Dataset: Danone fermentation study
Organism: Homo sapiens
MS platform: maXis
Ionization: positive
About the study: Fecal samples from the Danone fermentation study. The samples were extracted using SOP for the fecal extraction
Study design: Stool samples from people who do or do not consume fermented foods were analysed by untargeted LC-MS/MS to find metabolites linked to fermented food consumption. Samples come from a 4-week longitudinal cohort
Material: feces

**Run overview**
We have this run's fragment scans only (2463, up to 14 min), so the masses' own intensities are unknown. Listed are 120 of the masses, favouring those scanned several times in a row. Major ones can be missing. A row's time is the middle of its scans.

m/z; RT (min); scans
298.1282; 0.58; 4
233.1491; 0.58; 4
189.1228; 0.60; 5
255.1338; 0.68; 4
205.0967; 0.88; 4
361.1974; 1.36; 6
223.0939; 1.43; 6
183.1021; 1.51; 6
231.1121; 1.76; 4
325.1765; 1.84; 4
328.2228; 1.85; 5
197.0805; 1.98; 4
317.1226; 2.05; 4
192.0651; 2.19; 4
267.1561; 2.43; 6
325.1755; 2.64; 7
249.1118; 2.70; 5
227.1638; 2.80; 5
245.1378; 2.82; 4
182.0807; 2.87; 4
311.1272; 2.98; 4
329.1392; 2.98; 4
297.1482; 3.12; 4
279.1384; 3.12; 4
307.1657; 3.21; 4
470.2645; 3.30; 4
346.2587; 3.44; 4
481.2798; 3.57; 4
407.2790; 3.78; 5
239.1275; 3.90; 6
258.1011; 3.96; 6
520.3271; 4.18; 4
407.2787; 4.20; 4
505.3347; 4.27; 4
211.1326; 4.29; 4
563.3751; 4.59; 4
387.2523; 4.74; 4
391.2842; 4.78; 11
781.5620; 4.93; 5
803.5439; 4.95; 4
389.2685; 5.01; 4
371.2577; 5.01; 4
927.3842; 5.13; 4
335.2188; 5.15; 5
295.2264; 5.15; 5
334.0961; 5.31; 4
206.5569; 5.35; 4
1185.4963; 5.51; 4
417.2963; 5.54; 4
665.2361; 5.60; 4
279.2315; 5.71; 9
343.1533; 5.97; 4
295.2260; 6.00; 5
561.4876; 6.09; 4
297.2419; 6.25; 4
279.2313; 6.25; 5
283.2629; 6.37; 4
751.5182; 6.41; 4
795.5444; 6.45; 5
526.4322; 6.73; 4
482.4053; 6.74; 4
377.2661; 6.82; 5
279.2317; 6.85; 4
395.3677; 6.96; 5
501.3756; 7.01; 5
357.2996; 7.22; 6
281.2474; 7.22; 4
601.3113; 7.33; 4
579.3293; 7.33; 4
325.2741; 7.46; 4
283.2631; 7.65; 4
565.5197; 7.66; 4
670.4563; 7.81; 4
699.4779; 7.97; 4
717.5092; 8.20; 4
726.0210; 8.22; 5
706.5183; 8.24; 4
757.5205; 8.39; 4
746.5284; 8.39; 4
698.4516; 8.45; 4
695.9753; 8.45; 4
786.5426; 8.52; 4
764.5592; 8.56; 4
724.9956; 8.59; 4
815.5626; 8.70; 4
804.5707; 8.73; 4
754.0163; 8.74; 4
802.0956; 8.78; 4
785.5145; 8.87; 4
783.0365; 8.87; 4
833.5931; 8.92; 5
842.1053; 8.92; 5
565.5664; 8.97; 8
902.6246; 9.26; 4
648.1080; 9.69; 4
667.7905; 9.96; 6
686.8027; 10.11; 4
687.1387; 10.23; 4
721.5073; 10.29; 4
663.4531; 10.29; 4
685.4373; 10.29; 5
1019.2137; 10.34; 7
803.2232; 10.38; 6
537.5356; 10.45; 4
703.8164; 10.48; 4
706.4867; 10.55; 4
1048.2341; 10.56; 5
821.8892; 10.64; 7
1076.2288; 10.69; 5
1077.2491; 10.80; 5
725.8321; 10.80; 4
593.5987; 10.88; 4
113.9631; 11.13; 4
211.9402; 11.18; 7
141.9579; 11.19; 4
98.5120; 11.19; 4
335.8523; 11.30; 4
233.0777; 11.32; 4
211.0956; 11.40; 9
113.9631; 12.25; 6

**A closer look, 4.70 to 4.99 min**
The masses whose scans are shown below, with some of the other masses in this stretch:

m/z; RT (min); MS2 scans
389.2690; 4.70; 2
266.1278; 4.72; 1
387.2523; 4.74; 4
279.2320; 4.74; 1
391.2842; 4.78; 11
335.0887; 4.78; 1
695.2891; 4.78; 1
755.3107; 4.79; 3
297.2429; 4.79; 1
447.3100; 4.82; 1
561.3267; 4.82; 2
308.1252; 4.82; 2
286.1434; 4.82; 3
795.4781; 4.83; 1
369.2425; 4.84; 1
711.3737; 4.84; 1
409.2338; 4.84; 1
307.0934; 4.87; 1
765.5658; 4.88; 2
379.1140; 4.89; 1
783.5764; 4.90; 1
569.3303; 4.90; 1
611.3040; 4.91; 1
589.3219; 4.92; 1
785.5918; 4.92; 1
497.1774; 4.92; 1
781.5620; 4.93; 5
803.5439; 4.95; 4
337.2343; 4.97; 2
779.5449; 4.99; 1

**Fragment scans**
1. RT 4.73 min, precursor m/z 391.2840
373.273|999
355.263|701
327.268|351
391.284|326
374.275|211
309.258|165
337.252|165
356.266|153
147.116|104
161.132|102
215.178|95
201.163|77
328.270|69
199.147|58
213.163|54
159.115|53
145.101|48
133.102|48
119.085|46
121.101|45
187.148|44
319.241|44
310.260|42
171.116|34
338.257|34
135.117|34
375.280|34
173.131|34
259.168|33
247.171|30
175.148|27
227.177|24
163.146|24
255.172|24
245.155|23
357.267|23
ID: [M+H]+ of C24H38O4. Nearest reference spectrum 12-Ketolithocholic acid, CC(CCC(=O)O)C1CCC2C3CCC4CC(O)CCC4(C)C3CC(=O)C12C; the fit is partial, so an isomer is as likely.
Peak assignments:
  119.085 C9H11+
  121.101 C9H13+
  133.102 C10H13+
  135.117 C10H15+
  145.101 C11H13+
  147.116 C11H15+
  161.132 C12H17+
  171.116 C13H15+
  173.131 C13H17+
  175.148 C13H19+
  187.148 C14H19+
  199.147 C15H19+ (C9H20O4 lost)
  201.163 C15H21+ (C9H18O4 lost)
  213.163 C16H21+ (C8H18O4 lost)
  259.168 C17H23O2+ (C7H16O2 lost)
  309.258 C23H33+
  319.241 C24H31+
  327.268 C23H35O+ (CH2O2 + H2O lost)
  337.252 C24H33O+ (3 H2O lost)
  355.263 C24H35O2+ (2 H2O lost)
  373.273 C24H37O3+ (H2O lost)
  391.284 C24H39O4+ (precursor)

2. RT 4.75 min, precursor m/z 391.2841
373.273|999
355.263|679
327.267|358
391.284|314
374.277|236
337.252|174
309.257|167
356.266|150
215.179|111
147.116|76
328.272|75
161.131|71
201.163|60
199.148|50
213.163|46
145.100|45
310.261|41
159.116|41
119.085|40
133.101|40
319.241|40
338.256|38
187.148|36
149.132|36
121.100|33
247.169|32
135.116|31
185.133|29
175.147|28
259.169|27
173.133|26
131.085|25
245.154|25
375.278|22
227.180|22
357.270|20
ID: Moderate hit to 12-Ketolithocholic acid, C1(C(C)CCC(=O)O)CCC2C3CCC4CC(O)CCC4(C)C3CC(=O)C12C; C24H38O4 as [M+H]+. The formula is firmer than the structure.
Peak assignments:
  119.085 C9H11+
  121.100 C9H13+
  131.085 C10H11+
  133.101 C10H13+
  135.116 C10H15+
  145.100 C11H13+
  147.116 C11H15+
  149.132 C11H17+
  159.116 C12H15+
  161.131 C12H17+
  173.133 C13H17+
  175.147 C13H19+
  185.133 C14H17+
  187.148 C14H19+
  199.148 C15H19+ (C9H20O4 lost)
  201.163 C15H21+ (C9H18O4 lost)
  213.163 C16H21+ (C8H18O4 lost)
  215.179 C16H23+ (C8H16O4 lost)
  245.154 C16H21O2+ (C8H18O2 lost)
  247.169 C16H23O2+ (C8H16O2 lost)
  259.169 C17H23O2+ (C7H16O2 lost)
  309.257 C23H33+
  319.241 C24H31+
  327.267 C23H35O+ (CH2O2 + H2O lost)
  337.252 C24H33O+ (3 H2O lost)
  355.263 C24H35O2+ (2 H2O lost)
  373.273 C24H37O3+ (H2O lost)
  391.284 C24H39O4+ (precursor)

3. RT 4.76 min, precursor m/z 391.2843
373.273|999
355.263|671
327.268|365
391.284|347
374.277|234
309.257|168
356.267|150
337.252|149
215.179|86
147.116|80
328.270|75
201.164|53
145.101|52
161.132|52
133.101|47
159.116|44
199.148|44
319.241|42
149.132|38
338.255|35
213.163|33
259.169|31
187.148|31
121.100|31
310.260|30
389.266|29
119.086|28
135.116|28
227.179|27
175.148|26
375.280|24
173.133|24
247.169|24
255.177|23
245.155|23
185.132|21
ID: Composition C24H39O4+; not identified further.
Peak assignments:
  133.101 C10H13+
  145.101 C11H13+
  147.116 C11H15+
  159.116 C12H15+
  161.132 C12H17+
  199.148 C15H19+ (C9H20O4 lost)
  201.164 C15H21+ (C9H18O4 lost)
  215.179 C16H23+ (C8H16O4 lost)
  309.257 C23H33+
  319.241 C24H31+
  327.268 C23H35O+ (CH2O2 + H2O lost)
  337.252 C24H33O+ (3 H2O lost)
  355.263 C24H35O2+ (2 H2O lost)
  373.273 C24H37O3+ (H2O lost)
  391.284 C24H39O4+ (precursor)

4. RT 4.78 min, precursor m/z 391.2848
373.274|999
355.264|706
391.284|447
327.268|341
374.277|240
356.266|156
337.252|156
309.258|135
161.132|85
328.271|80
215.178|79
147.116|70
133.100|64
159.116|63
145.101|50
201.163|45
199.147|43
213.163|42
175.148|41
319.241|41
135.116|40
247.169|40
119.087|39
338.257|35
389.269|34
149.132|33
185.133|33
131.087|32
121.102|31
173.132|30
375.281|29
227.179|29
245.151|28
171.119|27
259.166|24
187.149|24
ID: Composition C24H39O4+; not identified further.
Peak assignments:
  133.100 C10H13+
  135.116 C10H15+
  145.101 C11H13+
  147.116 C11H15+
  159.116 C12H15+
  161.132 C12H17+
  175.148 C13H19+
  199.147 C15H19+ (C9H20O4 lost)
  201.163 C15H21+ (C9H18O4 lost)
  213.163 C16H21+ (C8H18O4 lost)
  215.178 C16H23+ (C8H16O4 lost)
  247.169 C16H23O2+ (C8H16O2 lost)
  309.258 C23H33+
  319.241 C24H31+
  327.268 C23H35O+ (CH2O2 + H2O lost)
  337.252 C24H33O+ (3 H2O lost)
  355.264 C24H35O2+ (2 H2O lost)
  373.274 C24H37O3+ (H2O lost)
  391.284 C24H39O4+ (precursor)

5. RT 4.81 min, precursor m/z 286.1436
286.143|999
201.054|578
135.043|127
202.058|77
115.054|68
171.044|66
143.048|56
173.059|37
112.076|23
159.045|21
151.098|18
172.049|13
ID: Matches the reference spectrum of Piperine. Formula C17H19NO3, ion [M+H]+, structure O=C(C=CC=Cc1ccc2c(c1)OCO2)N1CCCCC1.
Peak assignments:
  112.076 C6H10NO+ (C11H10O2 lost)
  115.054 C9H7+ (C8H13NO3 lost)
  135.043 C8H7O2+ (C9H13NO lost)
  143.048 C10H7O+ (C7H13NO2 lost)
  171.044 C11H7O2+ (C6H13NO lost)
  173.059 C11H9O2+ (C6H11NO lost)
  201.054 C12H9O3+ (C5H11N lost)
  286.143 C17H20NO3+ (precursor)

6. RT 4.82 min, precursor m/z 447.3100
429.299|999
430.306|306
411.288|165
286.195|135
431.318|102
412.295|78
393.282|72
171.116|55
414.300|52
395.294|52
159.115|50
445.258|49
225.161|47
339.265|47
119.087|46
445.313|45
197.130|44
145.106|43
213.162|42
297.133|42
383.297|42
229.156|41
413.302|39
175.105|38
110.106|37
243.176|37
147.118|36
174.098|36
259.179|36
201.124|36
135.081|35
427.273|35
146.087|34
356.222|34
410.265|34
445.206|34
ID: Composition C27H43O5+; not identified further.
Peak assignments:
  171.116 C13H15+
  411.288 C27H39O3+ (2 H2O lost)
  429.299 C27H41O4+ (H2O lost)
  430.306 C27H42O4+•
Candidates for C27H42O5 [M+H]+, with the chance of each:
  25% CC1CCC2(OC1)OC1CC3C4CCC5CC(O)CCC5(C)C4C(=O)C(O)C3(C)C1C2C
  24% CC(CCC(=O)O)C1CCC2(C)C3C(=O)CC4C(C)(C)C(O)CCC4(C)C3C(=O)CC12C
  4% Leontogenin, CC1CCC2(OC1)OC1CC3C4C(CCC3(C)C1C2C)C1(C)CCC(O)CC1(O)C4C=O
  47% something else

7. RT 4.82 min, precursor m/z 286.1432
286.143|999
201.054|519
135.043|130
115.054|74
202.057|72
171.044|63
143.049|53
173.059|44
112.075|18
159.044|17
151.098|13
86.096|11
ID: [M+H]+ of Piperine (C17H19NO3); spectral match. O=C(C=CC=Cc1ccc2c(c1)OCO2)N1CCCCC1.
Peak assignments:
  86.096 C5H12N+
  112.075 C6H10NO+ (C11H10O2 lost)
  115.054 C9H7+ (C8H13NO3 lost)
  135.043 C8H7O2+ (C9H13NO lost)
  143.049 C10H7O+ (C7H13NO2 lost)
  159.044 C10H7O2+ (C7H13NO lost)
  171.044 C11H7O2+ (C6H13NO lost)
  173.059 C11H9O2+ (C6H11NO lost)
  201.054 C12H9O3+ (C5H11N lost)
  286.143 C17H20NO3+ (precursor)

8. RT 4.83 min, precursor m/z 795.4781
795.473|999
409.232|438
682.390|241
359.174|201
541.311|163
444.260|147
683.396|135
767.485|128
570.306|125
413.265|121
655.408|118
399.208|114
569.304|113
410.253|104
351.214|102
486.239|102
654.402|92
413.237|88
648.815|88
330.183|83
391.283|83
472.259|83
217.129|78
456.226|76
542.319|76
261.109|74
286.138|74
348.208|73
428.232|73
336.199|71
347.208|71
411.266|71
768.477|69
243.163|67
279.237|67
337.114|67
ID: Tentative composition C41H63N8O8+.
Peak assignments:
  217.129 C8H17N4O3+
  348.208 C24H28O2+•
  359.174 C23H23N2O2+
  413.237 C19H33N4O6+
  428.232 C27H30N3O2+
  444.260 C23H34N5O4+
  456.226 C28H30N3O3+
  472.259 C29H34N3O3+
  570.306 C32H44NO8+
  654.402 C39H52N5O4+
  682.390 C35H52N7O7+ (C6H11NO lost)
  683.396 C37H55N4O8+ (C4H8N4 lost)
  795.473 C41H63N8O8+ (precursor)

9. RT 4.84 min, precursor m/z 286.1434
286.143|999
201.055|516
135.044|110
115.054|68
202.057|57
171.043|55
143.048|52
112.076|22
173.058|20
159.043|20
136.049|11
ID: Piperine, C17H19NO3, [M+H]+, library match (level 2). SMILES O=C(C=CC=Cc1ccc2c(c1)OCO2)N1CCCCC1.
Peak assignments:
  112.076 C6H10NO+ (C11H10O2 lost)
  115.054 C9H7+ (C8H13NO3 lost)
  135.044 C8H7O2+ (C9H13NO lost)
  143.048 C10H7O+ (C7H13NO2 lost)
  159.043 C10H7O2+ (C7H13NO lost)
  171.043 C11H7O2+ (C6H13NO lost)
  173.058 C11H9O2+ (C6H11NO lost)
  201.055 C12H9O3+ (C5H11N lost)
  286.143 C17H20NO3+ (precursor)

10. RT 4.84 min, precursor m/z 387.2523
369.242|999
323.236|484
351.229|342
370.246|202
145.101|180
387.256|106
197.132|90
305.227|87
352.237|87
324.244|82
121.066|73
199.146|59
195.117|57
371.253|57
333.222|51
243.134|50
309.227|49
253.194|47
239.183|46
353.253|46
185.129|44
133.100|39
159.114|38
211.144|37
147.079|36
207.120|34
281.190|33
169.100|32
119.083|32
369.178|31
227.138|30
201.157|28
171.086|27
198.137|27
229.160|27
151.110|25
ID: Ion C24H35O4+, likely [M+H]+ of C24H34O4; structure open. Likely class: Steroids and steroid derivatives.
Peak assignments:
  145.101 C11H13+
  195.117 C15H15+ (C9H20O4 lost)
  197.132 C15H17+ (C9H18O4 lost)
  253.194 C19H25+ (C5H10O4 lost)
  323.236 C23H31O+ (CH2O2 + H2O lost)
  351.229 C24H31O2+ (2 H2O lost)
  369.242 C24H33O3+ (H2O lost)
  387.256 C24H35O4+ (precursor)
Candidates for C24H34O4 [M+H]+, with the chance of each:
  40% 3,12-Dioxochol-4-en-24-oic Acid, CC(CCC(=O)O)C1CCC2C3CCC4=CC(=O)CCC4(C)C3CC(=O)C12C
  3% CC12CCC(=O)C=C1CCC1C2CCC2(C)C1C1CCC1C2(O)CCC(=O)O
  57% something else

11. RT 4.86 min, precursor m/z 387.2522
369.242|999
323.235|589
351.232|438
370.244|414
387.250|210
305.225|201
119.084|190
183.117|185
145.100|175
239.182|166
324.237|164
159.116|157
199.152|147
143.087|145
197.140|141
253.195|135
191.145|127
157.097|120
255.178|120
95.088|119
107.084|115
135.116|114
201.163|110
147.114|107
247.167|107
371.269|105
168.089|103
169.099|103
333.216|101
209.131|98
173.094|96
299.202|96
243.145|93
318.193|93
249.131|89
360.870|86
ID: Composition C24H35O4+; not identified further.
Peak assignments:
  107.084 C8H11+
  135.116 C10H15+
  145.100 C11H13+
  159.116 C12H15+
  183.117 C14H15+
  201.163 C15H21+ (C9H14O4 lost)
  209.131 C16H17+ (C8H18O4 lost)
  253.195 C19H25+ (C5H10O4 lost)
  305.225 C23H29+
  323.235 C23H31O+ (CH2O2 + H2O lost)
  351.232 C24H31O2+ (2 H2O lost)
  369.242 C24H33O3+ (H2O lost)
  387.250 C24H35O4+ (precursor)
Candidates for C24H34O4 [M+H]+, with the chance of each:
  7% 3alpha-Hydroxy-12-oxo-5beta-chola-7,9(11)-dien-24-oic Acid, CC(CCC(=O)O)C1CCC2C3=CCC4CC(O)CCC4(C)C3=CC(=O)C21C
  4% 3,12-Dioxo-5beta-chol-14-en-24-oic Acid, CC(CCC(=O)O)C1CC=C2C3CCC4CC(=O)CCC4(C)C3CC(=O)C21C
  89% something else

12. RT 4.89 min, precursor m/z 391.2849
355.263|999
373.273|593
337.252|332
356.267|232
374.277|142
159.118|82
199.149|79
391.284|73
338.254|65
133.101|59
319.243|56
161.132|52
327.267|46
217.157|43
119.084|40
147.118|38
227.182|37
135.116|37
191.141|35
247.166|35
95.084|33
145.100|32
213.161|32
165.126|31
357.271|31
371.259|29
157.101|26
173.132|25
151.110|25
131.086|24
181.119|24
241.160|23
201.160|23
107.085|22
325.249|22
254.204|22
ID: Composition C24H39O4+; not identified further. Likely class: Steroids and steroid derivatives. May be an in-source fragment.
Peak assignments:
  133.101 C10H13+
  161.132 C12H17+
  217.157 C15H21O+ (C9H18O3 lost)
  319.243 C24H31+
  327.267 C23H35O+ (CH2O2 + H2O lost)
  337.252 C24H33O+ (3 H2O lost)
  355.263 C24H35O2+ (2 H2O lost)
  373.273 C24H37O3+ (H2O lost)
  391.284 C24H39O4+ (precursor)

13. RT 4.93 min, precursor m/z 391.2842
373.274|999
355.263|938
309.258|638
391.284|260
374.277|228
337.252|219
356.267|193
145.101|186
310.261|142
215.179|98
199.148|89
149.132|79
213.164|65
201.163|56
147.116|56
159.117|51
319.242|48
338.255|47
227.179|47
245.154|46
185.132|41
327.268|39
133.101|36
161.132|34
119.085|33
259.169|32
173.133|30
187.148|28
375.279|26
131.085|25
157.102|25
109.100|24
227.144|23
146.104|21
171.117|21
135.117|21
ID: [M+H]+, C24H38O4, CC(CCC(=O)O)C1CCC2C3CCC4CC(O)CCC4(C)C3CC(=O)C12C, 12-Ketolithocholic acid [level 2].
Peak assignments:
  145.101 C11H13+
  149.132 C11H17+
  161.132 C12H17+
  199.148 C15H19+ (C9H20O4 lost)
  201.163 C15H21+ (C9H18O4 lost)
  213.164 C16H21+ (C8H18O4 lost)
  215.179 C16H23+ (C8H16O4 lost)
  227.179 C17H23+ (C7H16O4 lost)
  245.154 C16H21O2+ (C8H18O2 lost)
  259.169 C17H23O2+ (C7H16O2 lost)
  309.258 C23H33+
  319.242 C24H31+
  327.268 C23H35O+ (CH2O2 + H2O lost)
  337.252 C24H33O+ (3 H2O lost)
  355.263 C24H35O2+ (2 H2O lost)
  373.274 C24H37O3+ (H2O lost)
  391.284 C24H39O4+ (precursor)

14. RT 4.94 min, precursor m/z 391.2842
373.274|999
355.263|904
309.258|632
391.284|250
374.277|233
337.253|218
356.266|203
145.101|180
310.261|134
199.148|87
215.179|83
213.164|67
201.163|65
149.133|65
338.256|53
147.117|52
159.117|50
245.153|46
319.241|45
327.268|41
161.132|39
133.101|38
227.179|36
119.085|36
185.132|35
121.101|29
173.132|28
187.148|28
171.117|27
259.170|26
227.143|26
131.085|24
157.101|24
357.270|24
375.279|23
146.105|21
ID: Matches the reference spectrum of 12-Ketolithocholic acid. Formula C24H38O4, ion [M+H]+, structure CC(CCC(=O)O)C1CCC2C3CCC4CC(O)CCC4(C)C3CC(=O)C12C.
Peak assignments:
  145.101 C11H13+
  149.133 C11H17+
  161.132 C12H17+
  199.148 C15H19+ (C9H20O4 lost)
  201.163 C15H21+ (C9H18O4 lost)
  213.164 C16H21+ (C8H18O4 lost)
  215.179 C16H23+ (C8H16O4 lost)
  227.179 C17H23+ (C7H16O4 lost)
  245.153 C16H21O2+ (C8H18O2 lost)
  309.258 C23H33+
  319.241 C24H31+
  327.268 C23H35O+ (CH2O2 + H2O lost)
  337.253 C24H33O+ (3 H2O lost)
  355.263 C24H35O2+ (2 H2O lost)
  373.274 C24H37O3+ (H2O lost)
  391.284 C24H39O4+ (precursor)

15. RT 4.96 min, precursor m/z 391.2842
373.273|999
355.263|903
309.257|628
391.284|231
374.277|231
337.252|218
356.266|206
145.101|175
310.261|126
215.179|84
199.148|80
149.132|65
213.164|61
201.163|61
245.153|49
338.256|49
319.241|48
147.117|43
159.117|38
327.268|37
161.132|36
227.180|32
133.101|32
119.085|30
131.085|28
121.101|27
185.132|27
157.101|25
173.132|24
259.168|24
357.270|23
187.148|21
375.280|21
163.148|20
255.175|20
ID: [M+H]+, C24H38O4, CC(CCC(=O)O)C1CCC2C3CCC4CC(O)CCC4(C)C3CC(=O)C12C, 12-Ketolithocholic acid [level 2].
Peak assignments:
  145.101 C11H13+
  149.132 C11H17+
  161.132 C12H17+
  163.148 C12H19+
  199.148 C15H19+ (C9H20O4 lost)
  201.163 C15H21+ (C9H18O4 lost)
  213.164 C16H21+ (C8H18O4 lost)
  215.179 C16H23+ (C8H16O4 lost)
  227.180 C17H23+ (C7H16O4 lost)
  245.153 C16H21O2+ (C8H18O2 lost)
  259.168 C17H23O2+ (C7H16O2 lost)
  309.257 C23H33+
  319.241 C24H31+
  327.268 C23H35O+ (CH2O2 + H2O lost)
  337.252 C24H33O+ (3 H2O lost)
  355.263 C24H35O2+ (2 H2O lost)
  373.273 C24H37O3+ (H2O lost)
  391.284 C24H39O4+ (precursor)

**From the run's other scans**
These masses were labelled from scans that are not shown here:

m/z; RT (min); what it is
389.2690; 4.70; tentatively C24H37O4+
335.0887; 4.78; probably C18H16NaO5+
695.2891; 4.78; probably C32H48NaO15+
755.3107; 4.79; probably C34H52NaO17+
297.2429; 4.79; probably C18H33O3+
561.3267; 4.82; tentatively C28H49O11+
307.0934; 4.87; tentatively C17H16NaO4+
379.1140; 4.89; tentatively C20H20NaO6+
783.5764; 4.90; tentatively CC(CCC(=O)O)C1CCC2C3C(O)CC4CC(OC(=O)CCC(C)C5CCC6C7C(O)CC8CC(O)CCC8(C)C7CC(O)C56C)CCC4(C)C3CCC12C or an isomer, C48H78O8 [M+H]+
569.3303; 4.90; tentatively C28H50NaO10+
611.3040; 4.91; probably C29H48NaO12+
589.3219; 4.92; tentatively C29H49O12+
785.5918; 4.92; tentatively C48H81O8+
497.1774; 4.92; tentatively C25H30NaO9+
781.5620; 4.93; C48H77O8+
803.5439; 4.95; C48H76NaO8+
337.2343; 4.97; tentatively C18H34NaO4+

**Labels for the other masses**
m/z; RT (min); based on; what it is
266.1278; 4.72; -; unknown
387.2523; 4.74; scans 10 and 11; probably C24H34O4 [M+H]+
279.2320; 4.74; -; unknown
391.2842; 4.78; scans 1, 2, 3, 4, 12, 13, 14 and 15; putatively 12-Ketolithocholic acid, C24H38O4 [M+H]+
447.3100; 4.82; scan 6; C27H43O5+
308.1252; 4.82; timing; probably [M+Na]+ of the molecule that gives 286.1434 (putatively Piperine)
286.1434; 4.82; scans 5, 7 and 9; putatively Piperine, C17H19NO3 [M+H]+
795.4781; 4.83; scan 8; tentatively C41H63N8O8+
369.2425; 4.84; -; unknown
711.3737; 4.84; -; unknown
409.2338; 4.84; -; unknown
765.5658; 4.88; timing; probably [M+H-H2O]+ of the molecule that gives 783.5764 (C48H78O8)
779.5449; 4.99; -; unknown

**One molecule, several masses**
- At 4.82 min, 2 masses probably come from one molecule, putatively Piperine (C17H19NO3): 286.1434 [M+H]+ and 308.1252 [M+Na]+.
- At 4.90 min, 2 masses probably come from one molecule, tentatively CC(CCC(=O)O)C1CCC2C3C(O)CC4CC(OC(=O)CCC(C)C5CCC6C7C(O)CC8CC(O)CCC8(C)C7CC(O)C56C)CCC4(C)C3CCC12C or an isomer (C48H78O8): 783.5764 [M+H]+ and 765.5658 [M+H-H2O]+.